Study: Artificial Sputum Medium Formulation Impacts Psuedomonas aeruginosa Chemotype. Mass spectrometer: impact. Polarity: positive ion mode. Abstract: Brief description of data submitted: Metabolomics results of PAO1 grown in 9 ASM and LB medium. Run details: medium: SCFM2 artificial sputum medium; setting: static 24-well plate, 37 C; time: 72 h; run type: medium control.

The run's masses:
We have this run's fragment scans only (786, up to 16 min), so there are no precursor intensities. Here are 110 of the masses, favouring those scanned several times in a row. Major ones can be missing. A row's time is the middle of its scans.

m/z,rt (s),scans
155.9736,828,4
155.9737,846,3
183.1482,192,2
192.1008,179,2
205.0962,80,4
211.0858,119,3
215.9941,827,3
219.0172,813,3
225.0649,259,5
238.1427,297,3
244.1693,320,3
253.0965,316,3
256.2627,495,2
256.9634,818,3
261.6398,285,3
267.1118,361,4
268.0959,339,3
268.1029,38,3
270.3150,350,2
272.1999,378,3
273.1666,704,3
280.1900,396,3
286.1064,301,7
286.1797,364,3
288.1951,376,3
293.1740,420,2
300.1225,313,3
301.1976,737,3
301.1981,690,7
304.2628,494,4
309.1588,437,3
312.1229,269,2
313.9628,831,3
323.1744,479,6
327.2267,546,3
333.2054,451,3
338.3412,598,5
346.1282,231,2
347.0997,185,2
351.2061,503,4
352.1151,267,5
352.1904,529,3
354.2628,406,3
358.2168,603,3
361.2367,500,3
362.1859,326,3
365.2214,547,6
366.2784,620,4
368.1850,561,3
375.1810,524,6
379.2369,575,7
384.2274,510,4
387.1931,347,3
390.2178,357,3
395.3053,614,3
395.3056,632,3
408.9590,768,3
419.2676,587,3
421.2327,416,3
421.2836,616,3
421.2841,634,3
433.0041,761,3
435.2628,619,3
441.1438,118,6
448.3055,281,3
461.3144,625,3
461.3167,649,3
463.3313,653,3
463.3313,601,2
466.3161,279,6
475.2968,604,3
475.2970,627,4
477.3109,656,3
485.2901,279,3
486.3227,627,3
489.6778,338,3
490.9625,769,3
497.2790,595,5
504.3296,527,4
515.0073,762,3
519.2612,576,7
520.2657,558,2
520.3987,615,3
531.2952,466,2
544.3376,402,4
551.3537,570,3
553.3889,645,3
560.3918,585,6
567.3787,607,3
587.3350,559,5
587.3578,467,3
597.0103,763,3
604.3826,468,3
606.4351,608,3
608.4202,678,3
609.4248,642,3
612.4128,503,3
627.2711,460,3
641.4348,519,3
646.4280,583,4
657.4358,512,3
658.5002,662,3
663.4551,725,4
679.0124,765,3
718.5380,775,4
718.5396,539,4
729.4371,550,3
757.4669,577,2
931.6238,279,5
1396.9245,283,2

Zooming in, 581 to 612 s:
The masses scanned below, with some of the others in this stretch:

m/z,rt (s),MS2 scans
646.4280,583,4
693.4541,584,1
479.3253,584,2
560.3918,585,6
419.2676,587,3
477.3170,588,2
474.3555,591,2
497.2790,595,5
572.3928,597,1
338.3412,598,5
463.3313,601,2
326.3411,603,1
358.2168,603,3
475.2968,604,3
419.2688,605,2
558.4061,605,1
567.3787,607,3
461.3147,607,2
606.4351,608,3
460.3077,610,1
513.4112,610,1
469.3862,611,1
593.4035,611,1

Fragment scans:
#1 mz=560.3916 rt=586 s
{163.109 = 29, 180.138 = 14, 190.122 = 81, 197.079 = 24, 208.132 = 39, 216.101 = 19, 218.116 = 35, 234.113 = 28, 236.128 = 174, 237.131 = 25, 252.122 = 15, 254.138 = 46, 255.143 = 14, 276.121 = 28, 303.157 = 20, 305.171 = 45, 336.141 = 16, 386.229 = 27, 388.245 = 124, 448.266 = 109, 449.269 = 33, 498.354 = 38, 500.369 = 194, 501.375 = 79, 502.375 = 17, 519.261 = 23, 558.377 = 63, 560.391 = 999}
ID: Likely formula C31H55NO6 ([M+Na]+, ion C31H55NNaO6+).
Annotated peaks: 560.391 = C31H55NNaO6+ precursor; 500.369 = C29H51NNaO4+ (loss of C2H4O2); 448.266 = C23H39NNaO6+ (loss of C8H16); 388.245 = C21H35NNaO4+ (loss of C10H20O2); 386.229 = C21H33NNaO4+ (loss of C10H22O2); 336.141 = C15H23NNaO6+; 254.138 = C13H20NO4+; 252.122 = C13H18NO4+; 236.128 = C13H18NO3+; 234.113 = C13H16NO3+; 216.101 = C13H14NO2+; 190.122 = C12H16NO+; 180.138 = C11H18NO+; 163.109 = C9H16NaO+

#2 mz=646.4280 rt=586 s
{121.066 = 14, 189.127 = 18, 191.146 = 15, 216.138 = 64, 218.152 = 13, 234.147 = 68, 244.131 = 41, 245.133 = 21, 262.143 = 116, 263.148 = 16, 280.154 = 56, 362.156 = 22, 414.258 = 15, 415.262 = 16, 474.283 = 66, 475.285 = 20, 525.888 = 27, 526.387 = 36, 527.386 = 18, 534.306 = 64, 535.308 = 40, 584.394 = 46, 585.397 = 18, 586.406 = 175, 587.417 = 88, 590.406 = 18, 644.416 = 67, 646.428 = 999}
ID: Ion formula probably C35H61NNaO8+. A better scan would help confirm this.
Annotated peaks: 646.428 = C35H61NNaO8+ precursor; 586.406 = C33H57NNaO6+ (loss of C2H4O2); 534.306 = C27H45NNaO8+ (loss of C8H16); 527.386 = C28H56NaO7+ (loss of C7H5NO); 474.283 = C25H41NNaO6+ (loss of C10H20O2); 415.262 = C20H40NaO7+; 362.156 = C17H25NNaO6+; 280.154 = C15H22NO4+; 262.143 = C15H20NO3+; 245.133 = C19H17+; 216.138 = C14H18NO+; 189.127 = C13H17O+; 121.066 = C8H9O+

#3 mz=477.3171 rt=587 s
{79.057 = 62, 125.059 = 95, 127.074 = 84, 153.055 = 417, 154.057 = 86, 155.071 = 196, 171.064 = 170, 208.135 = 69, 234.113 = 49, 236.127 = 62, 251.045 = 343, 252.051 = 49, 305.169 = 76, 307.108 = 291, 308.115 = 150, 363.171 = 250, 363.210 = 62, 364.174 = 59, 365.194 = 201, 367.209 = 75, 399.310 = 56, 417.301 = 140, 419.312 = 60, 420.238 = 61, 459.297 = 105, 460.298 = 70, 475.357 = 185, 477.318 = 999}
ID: Ion formula probably C26H46NaO6+. A better scan would help confirm this.

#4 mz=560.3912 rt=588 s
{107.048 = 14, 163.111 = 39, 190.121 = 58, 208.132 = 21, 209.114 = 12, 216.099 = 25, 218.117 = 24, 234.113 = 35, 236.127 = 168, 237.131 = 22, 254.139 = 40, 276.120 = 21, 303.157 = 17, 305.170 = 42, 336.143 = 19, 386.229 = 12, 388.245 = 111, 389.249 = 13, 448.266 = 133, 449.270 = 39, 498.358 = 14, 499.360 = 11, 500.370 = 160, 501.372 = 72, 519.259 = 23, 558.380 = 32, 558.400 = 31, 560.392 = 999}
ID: Likely formula C31H55NO6 ([M+Na]+, ion C31H55NNaO6+).
Annotated peaks: 560.392 = C31H55NNaO6+ precursor; 500.370 = C29H51NNaO4+ (loss of C2H4O2); 448.266 = C23H39NNaO6+ (loss of C8H16); 388.245 = C21H35NNaO4+ (loss of C10H20O2); 386.229 = C21H33NNaO4+ (loss of C10H22O2); 336.143 = C15H23NNaO6+; 305.170 = C16H26NaO4+; 254.139 = C13H20NO4+; 236.127 = C13H18NO3+; 234.113 = C13H16NO3+; 218.117 = C13H16NO2+; 163.111 = C11H15O+; 107.048 = C7H7O+

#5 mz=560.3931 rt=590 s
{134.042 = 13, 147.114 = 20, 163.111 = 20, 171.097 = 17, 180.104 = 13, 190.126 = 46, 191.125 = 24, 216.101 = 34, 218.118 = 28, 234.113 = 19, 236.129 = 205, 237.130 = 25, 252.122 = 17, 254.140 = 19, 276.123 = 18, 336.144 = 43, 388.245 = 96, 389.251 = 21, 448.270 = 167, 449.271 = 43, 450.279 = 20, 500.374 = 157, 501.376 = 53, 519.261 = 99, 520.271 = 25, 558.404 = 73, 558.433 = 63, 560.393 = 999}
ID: Likely formula C31H55NO6 ([M+Na]+, ion C31H55NNaO6+).
Annotated peaks: 560.393 = C31H55NNaO6+ precursor; 448.270 = C23H39NNaO6+ (loss of C8H16); 388.245 = C21H35NNaO4+ (loss of C10H20O2); 336.144 = C15H23NNaO6+; 276.123 = C15H18NO4+; 254.140 = C13H20NO4+; 236.129 = C13H18NO3+; 234.113 = C13H16NO3+; 218.118 = C13H16NO2+; 216.101 = C13H14NO2+; 171.097 = C7H16NaO3+; 163.111 = C11H15O+

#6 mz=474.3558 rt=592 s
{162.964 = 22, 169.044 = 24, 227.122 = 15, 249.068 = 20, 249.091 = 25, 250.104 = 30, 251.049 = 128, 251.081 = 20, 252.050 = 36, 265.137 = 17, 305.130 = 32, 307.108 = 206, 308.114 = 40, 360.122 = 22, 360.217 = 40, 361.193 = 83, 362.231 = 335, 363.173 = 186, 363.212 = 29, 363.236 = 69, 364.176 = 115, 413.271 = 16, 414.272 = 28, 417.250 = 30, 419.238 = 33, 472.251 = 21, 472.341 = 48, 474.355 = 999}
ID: Ion formula probably C29H48NO4+. A better scan would help confirm this.

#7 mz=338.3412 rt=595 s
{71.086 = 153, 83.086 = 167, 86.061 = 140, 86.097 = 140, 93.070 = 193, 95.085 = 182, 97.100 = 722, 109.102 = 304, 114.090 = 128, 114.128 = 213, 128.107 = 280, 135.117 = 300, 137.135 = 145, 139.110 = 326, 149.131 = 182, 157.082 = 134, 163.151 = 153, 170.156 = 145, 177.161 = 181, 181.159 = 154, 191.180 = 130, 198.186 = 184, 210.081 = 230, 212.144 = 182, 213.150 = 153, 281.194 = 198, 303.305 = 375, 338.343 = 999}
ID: Tentatively the lipid FA 22:1 amide (C22H43NO, [M+H]+).
Annotated peaks: 338.343 = C22H44NO+ precursor; 303.305 = C22H39+ (loss of H2O + NH3); 198.186 = C12H24NO+ (loss of C10H20); 181.159 = C12H21O+ (loss of C10H23N); 149.131 = C11H17+; 139.110 = C9H15O+ (loss of C13H29N); 135.117 = C10H15+; 128.107 = C7H14NO+; 114.128 = C7H16N+; 114.090 = C6H12NO+; 109.102 = C8H13+; 97.100 = C7H13+; 95.085 = C7H11+; 93.070 = C7H9+; 86.097 = C5H12N+; 86.061 = C4H8NO+; 83.086 = C6H11+; 71.086 = C5H11+

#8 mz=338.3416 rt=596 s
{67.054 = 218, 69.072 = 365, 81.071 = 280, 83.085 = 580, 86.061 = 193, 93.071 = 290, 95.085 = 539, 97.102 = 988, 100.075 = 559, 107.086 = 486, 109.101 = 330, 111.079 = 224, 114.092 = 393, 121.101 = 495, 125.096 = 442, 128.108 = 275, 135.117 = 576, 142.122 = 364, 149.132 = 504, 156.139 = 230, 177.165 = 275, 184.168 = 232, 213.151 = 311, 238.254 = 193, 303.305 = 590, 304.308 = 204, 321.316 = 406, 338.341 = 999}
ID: Tentatively the lipid FA 22:1 amide (C22H43NO, [M+H]+).
Annotated peaks: 338.341 = C22H44NO+ precursor; 321.316 = C22H41O+ (loss of NH3); 303.305 = C22H39+ (loss of H2O + NH3); 238.254 = C16H32N+ (loss of C6H12O); 184.168 = C11H22NO+ (loss of C11H22); 149.132 = C11H17+; 142.122 = C8H16NO+ (loss of C14H28); 135.117 = C10H15+; 128.108 = C7H14NO+; 125.096 = C8H13O+; 121.101 = C9H13+; 114.092 = C6H12NO+; 111.079 = C7H11O+; 109.101 = C8H13+; 107.086 = C8H11+; 100.075 = C5H10NO+; 97.102 = C7H13+; 95.085 = C7H11+; 86.061 = C4H8NO+; 83.085 = C6H11+; 67.054 = C5H7+

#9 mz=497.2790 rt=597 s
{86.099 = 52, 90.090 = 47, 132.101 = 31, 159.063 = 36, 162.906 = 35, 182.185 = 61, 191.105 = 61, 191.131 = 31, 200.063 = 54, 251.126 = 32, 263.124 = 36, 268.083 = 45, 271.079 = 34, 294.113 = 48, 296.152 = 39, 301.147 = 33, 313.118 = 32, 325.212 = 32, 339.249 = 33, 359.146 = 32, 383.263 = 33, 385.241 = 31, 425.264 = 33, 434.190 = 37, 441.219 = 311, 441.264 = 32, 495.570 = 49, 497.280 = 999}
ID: Ion formula probably C24H41N4O5S+. A better scan would help confirm this.
Possible structures for C24H40N4O5S [M+H]+ (probability): 0.35 Cc1c(C)c(S(=O)(=O)NC(N)=NCCCC(N)C(=O)OC(C)(C)C)c(C)c2c1OC(C)(C)CC2; 0.04 Cc1c(C)c(S(=O)(=O)NC(N)=NCCCCNC(=O)OC(C)(C)C)c(C)c2c1OC(C)(C)CC2; 0.61 not listed
Annotated peaks: 497.280 = C24H41N4O5S+ precursor; 441.219 = C20H33N4O5S+ (loss of C4H8); 339.249 = C20H35O4+ (loss of C4H6N4OS); 313.118 = C14H21N2O4S+ (loss of C10H20N2O); 296.152 = C12H26NO5S+; 251.126 = C14H19O4+; 191.131 = C7H19N4S+; 191.105 = C12H15O2+; 132.101 = C6H14NO2+

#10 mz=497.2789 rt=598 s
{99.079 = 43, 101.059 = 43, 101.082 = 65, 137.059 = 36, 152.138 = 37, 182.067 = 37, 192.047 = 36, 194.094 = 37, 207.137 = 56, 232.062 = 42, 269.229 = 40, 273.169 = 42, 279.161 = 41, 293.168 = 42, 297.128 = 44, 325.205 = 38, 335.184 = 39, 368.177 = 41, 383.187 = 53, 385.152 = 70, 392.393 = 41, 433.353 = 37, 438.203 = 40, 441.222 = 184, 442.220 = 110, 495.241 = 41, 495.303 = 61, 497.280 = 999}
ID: Ion formula probably C24H41N4O5S+. A better scan would help confirm this.
Possible structures for C24H40N4O5S [M+H]+ (probability): 0.35 Cc1c(C)c(S(=O)(=O)NC(N)=NCCCC(N)C(=O)OC(C)(C)C)c(C)c2c1OC(C)(C)CC2; 0.04 Cc1c(C)c(S(=O)(=O)NC(N)=NCCCCNC(=O)OC(C)(C)C)c(C)c2c1OC(C)(C)CC2; 0.61 not listed
Annotated peaks: 497.280 = C24H41N4O5S+ precursor; 438.203 = C21H32N3O5S+ (loss of C3H9N); 385.152 = C16H25N4O5S+ (loss of C8H16); 368.177 = C21H26N3OS+; 297.128 = C14H21N2O3S+; 293.168 = C16H25N2OS+; 269.229 = C17H33S+; 207.137 = C13H19O2+; 192.047 = C10H10NOS+; 137.059 = C8H9O2+; 101.059 = C5H9O2+

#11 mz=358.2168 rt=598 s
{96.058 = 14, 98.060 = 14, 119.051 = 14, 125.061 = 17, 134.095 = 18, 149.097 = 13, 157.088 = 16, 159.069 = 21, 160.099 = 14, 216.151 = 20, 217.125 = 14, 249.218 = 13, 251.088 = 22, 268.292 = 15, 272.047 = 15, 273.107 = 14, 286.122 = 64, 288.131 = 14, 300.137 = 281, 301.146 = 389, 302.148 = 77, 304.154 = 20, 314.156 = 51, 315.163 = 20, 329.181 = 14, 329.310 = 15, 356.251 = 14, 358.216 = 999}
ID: Ion formula probably C25H28NO+.
Annotated peaks: 358.216 = C25H28NO+ precursor; 314.156 = C22H20NO+ (loss of C3H8); 300.137 = C21H18NO+ (loss of C4H10); 286.122 = C20H16NO+ (loss of C5H12); 134.095 = C9H12N+

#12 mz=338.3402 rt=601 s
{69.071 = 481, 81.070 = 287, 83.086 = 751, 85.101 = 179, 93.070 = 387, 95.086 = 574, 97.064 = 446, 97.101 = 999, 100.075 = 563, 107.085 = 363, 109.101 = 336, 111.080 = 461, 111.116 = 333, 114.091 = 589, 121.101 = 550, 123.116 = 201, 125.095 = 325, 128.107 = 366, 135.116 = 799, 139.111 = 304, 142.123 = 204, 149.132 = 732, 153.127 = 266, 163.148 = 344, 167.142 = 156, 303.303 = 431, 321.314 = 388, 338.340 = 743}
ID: Likely formula C22H43NO ([M+H]+, ion C22H44NO+). Likely class: Fatty Acyls.
Annotated peaks: 338.340 = C22H44NO+ precursor; 321.314 = C22H41O+ (loss of NH3); 303.303 = C22H39+ (loss of H2O + NH3); 167.142 = C11H19O+ (loss of C11H25N); 163.148 = C12H19+; 153.127 = C10H17O+ (loss of C12H27N); 149.132 = C11H17+; 142.123 = C8H16NO+ (loss of C14H28); 139.111 = C9H15O+ (loss of C13H29N); 135.116 = C10H15+; 128.107 = C7H14NO+; 125.095 = C8H13O+; 123.116 = C9H15+; 121.101 = C9H13+; 114.091 = C6H12NO+; 111.116 = C8H15+; 111.080 = C7H11O+; 109.101 = C8H13+; 107.085 = C8H11+; 100.075 = C5H10NO+; 97.101 = C7H13+; 97.064 = C6H9O+; 95.086 = C7H11+; 93.070 = C7H9+; 85.101 = C6H13+; 83.086 = C6H11+; 81.070 = C6H9+; 69.071 = C5H9+

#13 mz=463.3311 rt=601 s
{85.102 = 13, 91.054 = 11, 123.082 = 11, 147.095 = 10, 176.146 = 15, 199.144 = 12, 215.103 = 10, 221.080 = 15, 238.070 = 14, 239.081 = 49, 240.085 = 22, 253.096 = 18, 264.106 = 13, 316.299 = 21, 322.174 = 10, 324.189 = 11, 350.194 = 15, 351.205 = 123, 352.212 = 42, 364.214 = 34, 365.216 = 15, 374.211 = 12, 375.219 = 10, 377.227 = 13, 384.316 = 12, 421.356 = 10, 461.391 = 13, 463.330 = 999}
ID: Likely formula C30H42N2O2 ([M+H]+, ion C30H43N2O2+).
Possible structures for C30H42N2O2 [M+H]+ (probability): 0.39 1,4-bis(2-ethylhexylamino)anthracene-9,10-dione, CCCCC(CC)CNc1ccc(NCC(CC)CCCC)c2c1C(=O)c1ccccc1C2=O; 0.04 1-(2-ethylhexylamino)-4-(octylamino)anthracene-9,10-dione, CCCCCCCCNc1ccc(NCC(CC)CCCC)c2c1C(=O)c1ccccc1C2=O; 0.03 1,4-bis(octylamino)anthracene-9,10-dione, CCCCCCCCNc1ccc(NCCCCCCCC)c2c1C(=O)c1ccccc1C2=O; 0.03 1,8-bis(2-ethylhexylamino)anthracene-9,10-dione, CCCCC(CC)CNc1cccc2c1C(=O)c1c(NCC(CC)CCCC)cccc1C2=O; 0.51 not listed
Annotated peaks: 463.330 = C30H43N2O2+ precursor; 351.205 = C22H27N2O2+ (loss of C8H16); 316.299 = C22H38N+ (loss of C8H5NO2); 253.096 = C15H13N2O2+; 239.081 = C14H11N2O2+; 199.144 = C10H19N2O2+; 91.054 = C7H7+; 85.102 = C6H13+

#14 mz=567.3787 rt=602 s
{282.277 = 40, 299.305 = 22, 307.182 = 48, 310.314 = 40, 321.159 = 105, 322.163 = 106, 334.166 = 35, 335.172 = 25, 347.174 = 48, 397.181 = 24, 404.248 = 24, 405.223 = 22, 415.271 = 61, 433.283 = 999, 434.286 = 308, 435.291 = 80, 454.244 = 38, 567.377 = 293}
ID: Likely formula C34H50N2O5 ([M+H]+, ion C34H51N2O5+).
Annotated peaks: 567.377 = C34H51N2O5+ precursor; 322.163 = C17H24NO5+; 321.159 = C20H21N2O2+; 282.277 = C18H36NO+

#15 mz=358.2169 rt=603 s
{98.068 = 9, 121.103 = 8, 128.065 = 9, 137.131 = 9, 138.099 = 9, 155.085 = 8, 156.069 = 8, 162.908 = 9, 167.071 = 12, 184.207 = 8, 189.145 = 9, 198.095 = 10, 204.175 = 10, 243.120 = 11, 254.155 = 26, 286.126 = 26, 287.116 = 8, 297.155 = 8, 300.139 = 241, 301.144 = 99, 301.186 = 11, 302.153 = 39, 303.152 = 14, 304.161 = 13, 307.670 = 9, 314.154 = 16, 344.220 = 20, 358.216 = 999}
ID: Ion formula probably C25H28NO+.
Annotated peaks: 358.216 = C25H28NO+ precursor; 314.154 = C22H20NO+ (loss of C3H8); 302.153 = C21H20NO+ (loss of C4H8); 300.139 = C21H18NO+ (loss of C4H10); 254.155 = C17H20NO+ (loss of C8H8); 204.175 = C14H22N+ (loss of C11H6O)

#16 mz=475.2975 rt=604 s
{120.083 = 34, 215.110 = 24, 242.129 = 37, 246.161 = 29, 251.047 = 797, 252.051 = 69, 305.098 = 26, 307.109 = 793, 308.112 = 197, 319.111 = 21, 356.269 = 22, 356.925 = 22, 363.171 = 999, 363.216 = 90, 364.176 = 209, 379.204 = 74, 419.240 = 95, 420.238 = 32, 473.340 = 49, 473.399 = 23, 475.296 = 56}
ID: Likely formula C28H43O4P ([M+H]+, ion C28H44O4P+). Likely class: Organic phosphoric acids and derivatives.
Annotated peaks: 475.296 = C28H44O4P+ precursor; 379.204 = C21H32O4P+ (loss of C7H12); 363.171 = C20H28O4P+ (loss of C8H16); 307.109 = C16H20O4P+ (loss of C12H24)

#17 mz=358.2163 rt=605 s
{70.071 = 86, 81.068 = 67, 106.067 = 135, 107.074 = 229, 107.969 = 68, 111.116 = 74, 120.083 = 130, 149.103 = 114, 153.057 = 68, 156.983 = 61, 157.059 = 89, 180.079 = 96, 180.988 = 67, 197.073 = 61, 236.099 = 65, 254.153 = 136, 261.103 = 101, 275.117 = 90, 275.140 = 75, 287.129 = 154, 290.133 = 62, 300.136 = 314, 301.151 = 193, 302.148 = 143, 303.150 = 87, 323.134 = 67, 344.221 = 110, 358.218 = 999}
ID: Ion formula probably C25H28NO+. A better scan would help confirm this.

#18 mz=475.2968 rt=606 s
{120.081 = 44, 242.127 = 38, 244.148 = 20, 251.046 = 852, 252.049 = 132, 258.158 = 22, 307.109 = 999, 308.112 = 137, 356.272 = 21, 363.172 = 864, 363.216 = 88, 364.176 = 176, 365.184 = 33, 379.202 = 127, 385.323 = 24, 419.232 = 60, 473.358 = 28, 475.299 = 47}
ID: Likely formula C28H43O4P ([M+H]+, ion C28H44O4P+).
Annotated peaks: 475.299 = C28H44O4P+ precursor; 419.232 = C24H36O4P+ (loss of C4H8); 379.202 = C21H32O4P+ (loss of C7H12); 363.172 = C20H28O4P+ (loss of C8H16); 307.109 = C16H20O4P+ (loss of C12H24)

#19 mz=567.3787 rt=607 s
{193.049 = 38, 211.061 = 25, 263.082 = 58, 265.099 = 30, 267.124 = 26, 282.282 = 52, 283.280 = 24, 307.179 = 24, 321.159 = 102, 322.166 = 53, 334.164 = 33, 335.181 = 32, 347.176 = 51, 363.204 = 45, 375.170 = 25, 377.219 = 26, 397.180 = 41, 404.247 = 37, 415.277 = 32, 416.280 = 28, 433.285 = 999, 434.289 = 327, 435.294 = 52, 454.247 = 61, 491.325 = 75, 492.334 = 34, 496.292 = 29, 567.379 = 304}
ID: Likely formula C34H50N2O5 ([M+H]+, ion C34H51N2O5+).
Annotated peaks: 567.379 = C34H51N2O5+ precursor; 491.325 = C31H43N2O3+ (loss of C3H8O2); 363.204 = C23H27N2O2+; 321.159 = C20H21N2O2+; 263.082 = C16H11N2O2+

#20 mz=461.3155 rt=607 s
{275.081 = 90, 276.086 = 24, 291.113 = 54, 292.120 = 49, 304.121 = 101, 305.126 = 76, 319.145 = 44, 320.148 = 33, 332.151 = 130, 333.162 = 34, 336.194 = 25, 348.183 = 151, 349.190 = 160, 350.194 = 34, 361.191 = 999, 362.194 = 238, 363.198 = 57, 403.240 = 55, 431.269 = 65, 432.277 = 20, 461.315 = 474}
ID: Likely formula C30H40N2O2 ([M+H]+, ion C30H41N2O2+).
Annotated peaks: 461.315 = C30H41N2O2+ precursor; 431.269 = C28H35N2O2+ (loss of C2H6); 403.240 = C26H31N2O2+ (loss of C4H10); 361.191 = C23H25N2O2+ (loss of C7H16); 349.190 = C22H25N2O2+ (loss of C8H16); 319.145 = C20H19N2O2+ (loss of C10H22); 305.126 = C19H17N2O2+ (loss of C11H24); 291.113 = C18H15N2O2+ (loss of C12H26)

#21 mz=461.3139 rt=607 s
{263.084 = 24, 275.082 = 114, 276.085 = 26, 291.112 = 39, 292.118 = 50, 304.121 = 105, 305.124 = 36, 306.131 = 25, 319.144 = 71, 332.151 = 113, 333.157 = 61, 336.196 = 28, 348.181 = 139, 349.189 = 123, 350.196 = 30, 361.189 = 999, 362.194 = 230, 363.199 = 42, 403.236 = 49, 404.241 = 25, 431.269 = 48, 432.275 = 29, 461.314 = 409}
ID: Likely formula C30H40N2O2 ([M+H]+, ion C30H41N2O2+).
Annotated peaks: 461.314 = C30H41N2O2+ precursor; 431.269 = C28H35N2O2+ (loss of C2H6); 403.236 = C26H31N2O2+ (loss of C4H10); 361.189 = C23H25N2O2+ (loss of C7H16); 349.189 = C22H25N2O2+ (loss of C8H16); 333.157 = C21H21N2O2+ (loss of C9H20); 319.144 = C20H19N2O2+ (loss of C10H22)

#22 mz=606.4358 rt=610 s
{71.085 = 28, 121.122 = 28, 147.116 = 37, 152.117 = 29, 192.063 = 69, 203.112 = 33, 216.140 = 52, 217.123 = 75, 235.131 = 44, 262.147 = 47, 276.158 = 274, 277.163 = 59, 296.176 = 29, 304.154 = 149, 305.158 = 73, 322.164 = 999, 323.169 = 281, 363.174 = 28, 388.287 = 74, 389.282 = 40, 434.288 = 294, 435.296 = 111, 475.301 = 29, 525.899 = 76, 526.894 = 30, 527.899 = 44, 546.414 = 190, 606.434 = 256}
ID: Neutral losses: C2H4O2 to 546.414. Ranked ion formulas (unconfirmed): C32H64NO7S+ 0.20. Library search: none.

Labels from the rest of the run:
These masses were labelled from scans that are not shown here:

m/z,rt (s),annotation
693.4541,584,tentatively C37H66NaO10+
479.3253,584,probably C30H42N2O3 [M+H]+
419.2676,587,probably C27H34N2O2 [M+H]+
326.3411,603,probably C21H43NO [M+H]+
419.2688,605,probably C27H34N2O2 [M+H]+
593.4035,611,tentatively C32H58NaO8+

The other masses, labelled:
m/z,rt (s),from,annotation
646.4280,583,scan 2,tentatively C35H61NNaO8+
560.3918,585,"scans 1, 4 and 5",probably C31H55NO6 [M+Na]+
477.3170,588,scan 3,tentatively C26H46NaO6+
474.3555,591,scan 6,tentatively C29H48NO4+
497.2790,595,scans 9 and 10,tentatively C24H41N4O5S+
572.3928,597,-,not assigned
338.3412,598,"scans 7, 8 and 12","tentatively FA 22:1 amide, C22H43NO [M+H]+, usually a lab contaminant"
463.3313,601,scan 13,probably C30H42N2O2 [M+H]+
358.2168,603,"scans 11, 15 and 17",tentatively C25H28NO+
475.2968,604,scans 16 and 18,probably C28H43O4P [M+H]+
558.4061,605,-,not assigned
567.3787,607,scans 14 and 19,probably C34H50N2O5 [M+H]+
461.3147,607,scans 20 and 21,probably C30H40N2O2 [M+H]+
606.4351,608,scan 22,not assigned
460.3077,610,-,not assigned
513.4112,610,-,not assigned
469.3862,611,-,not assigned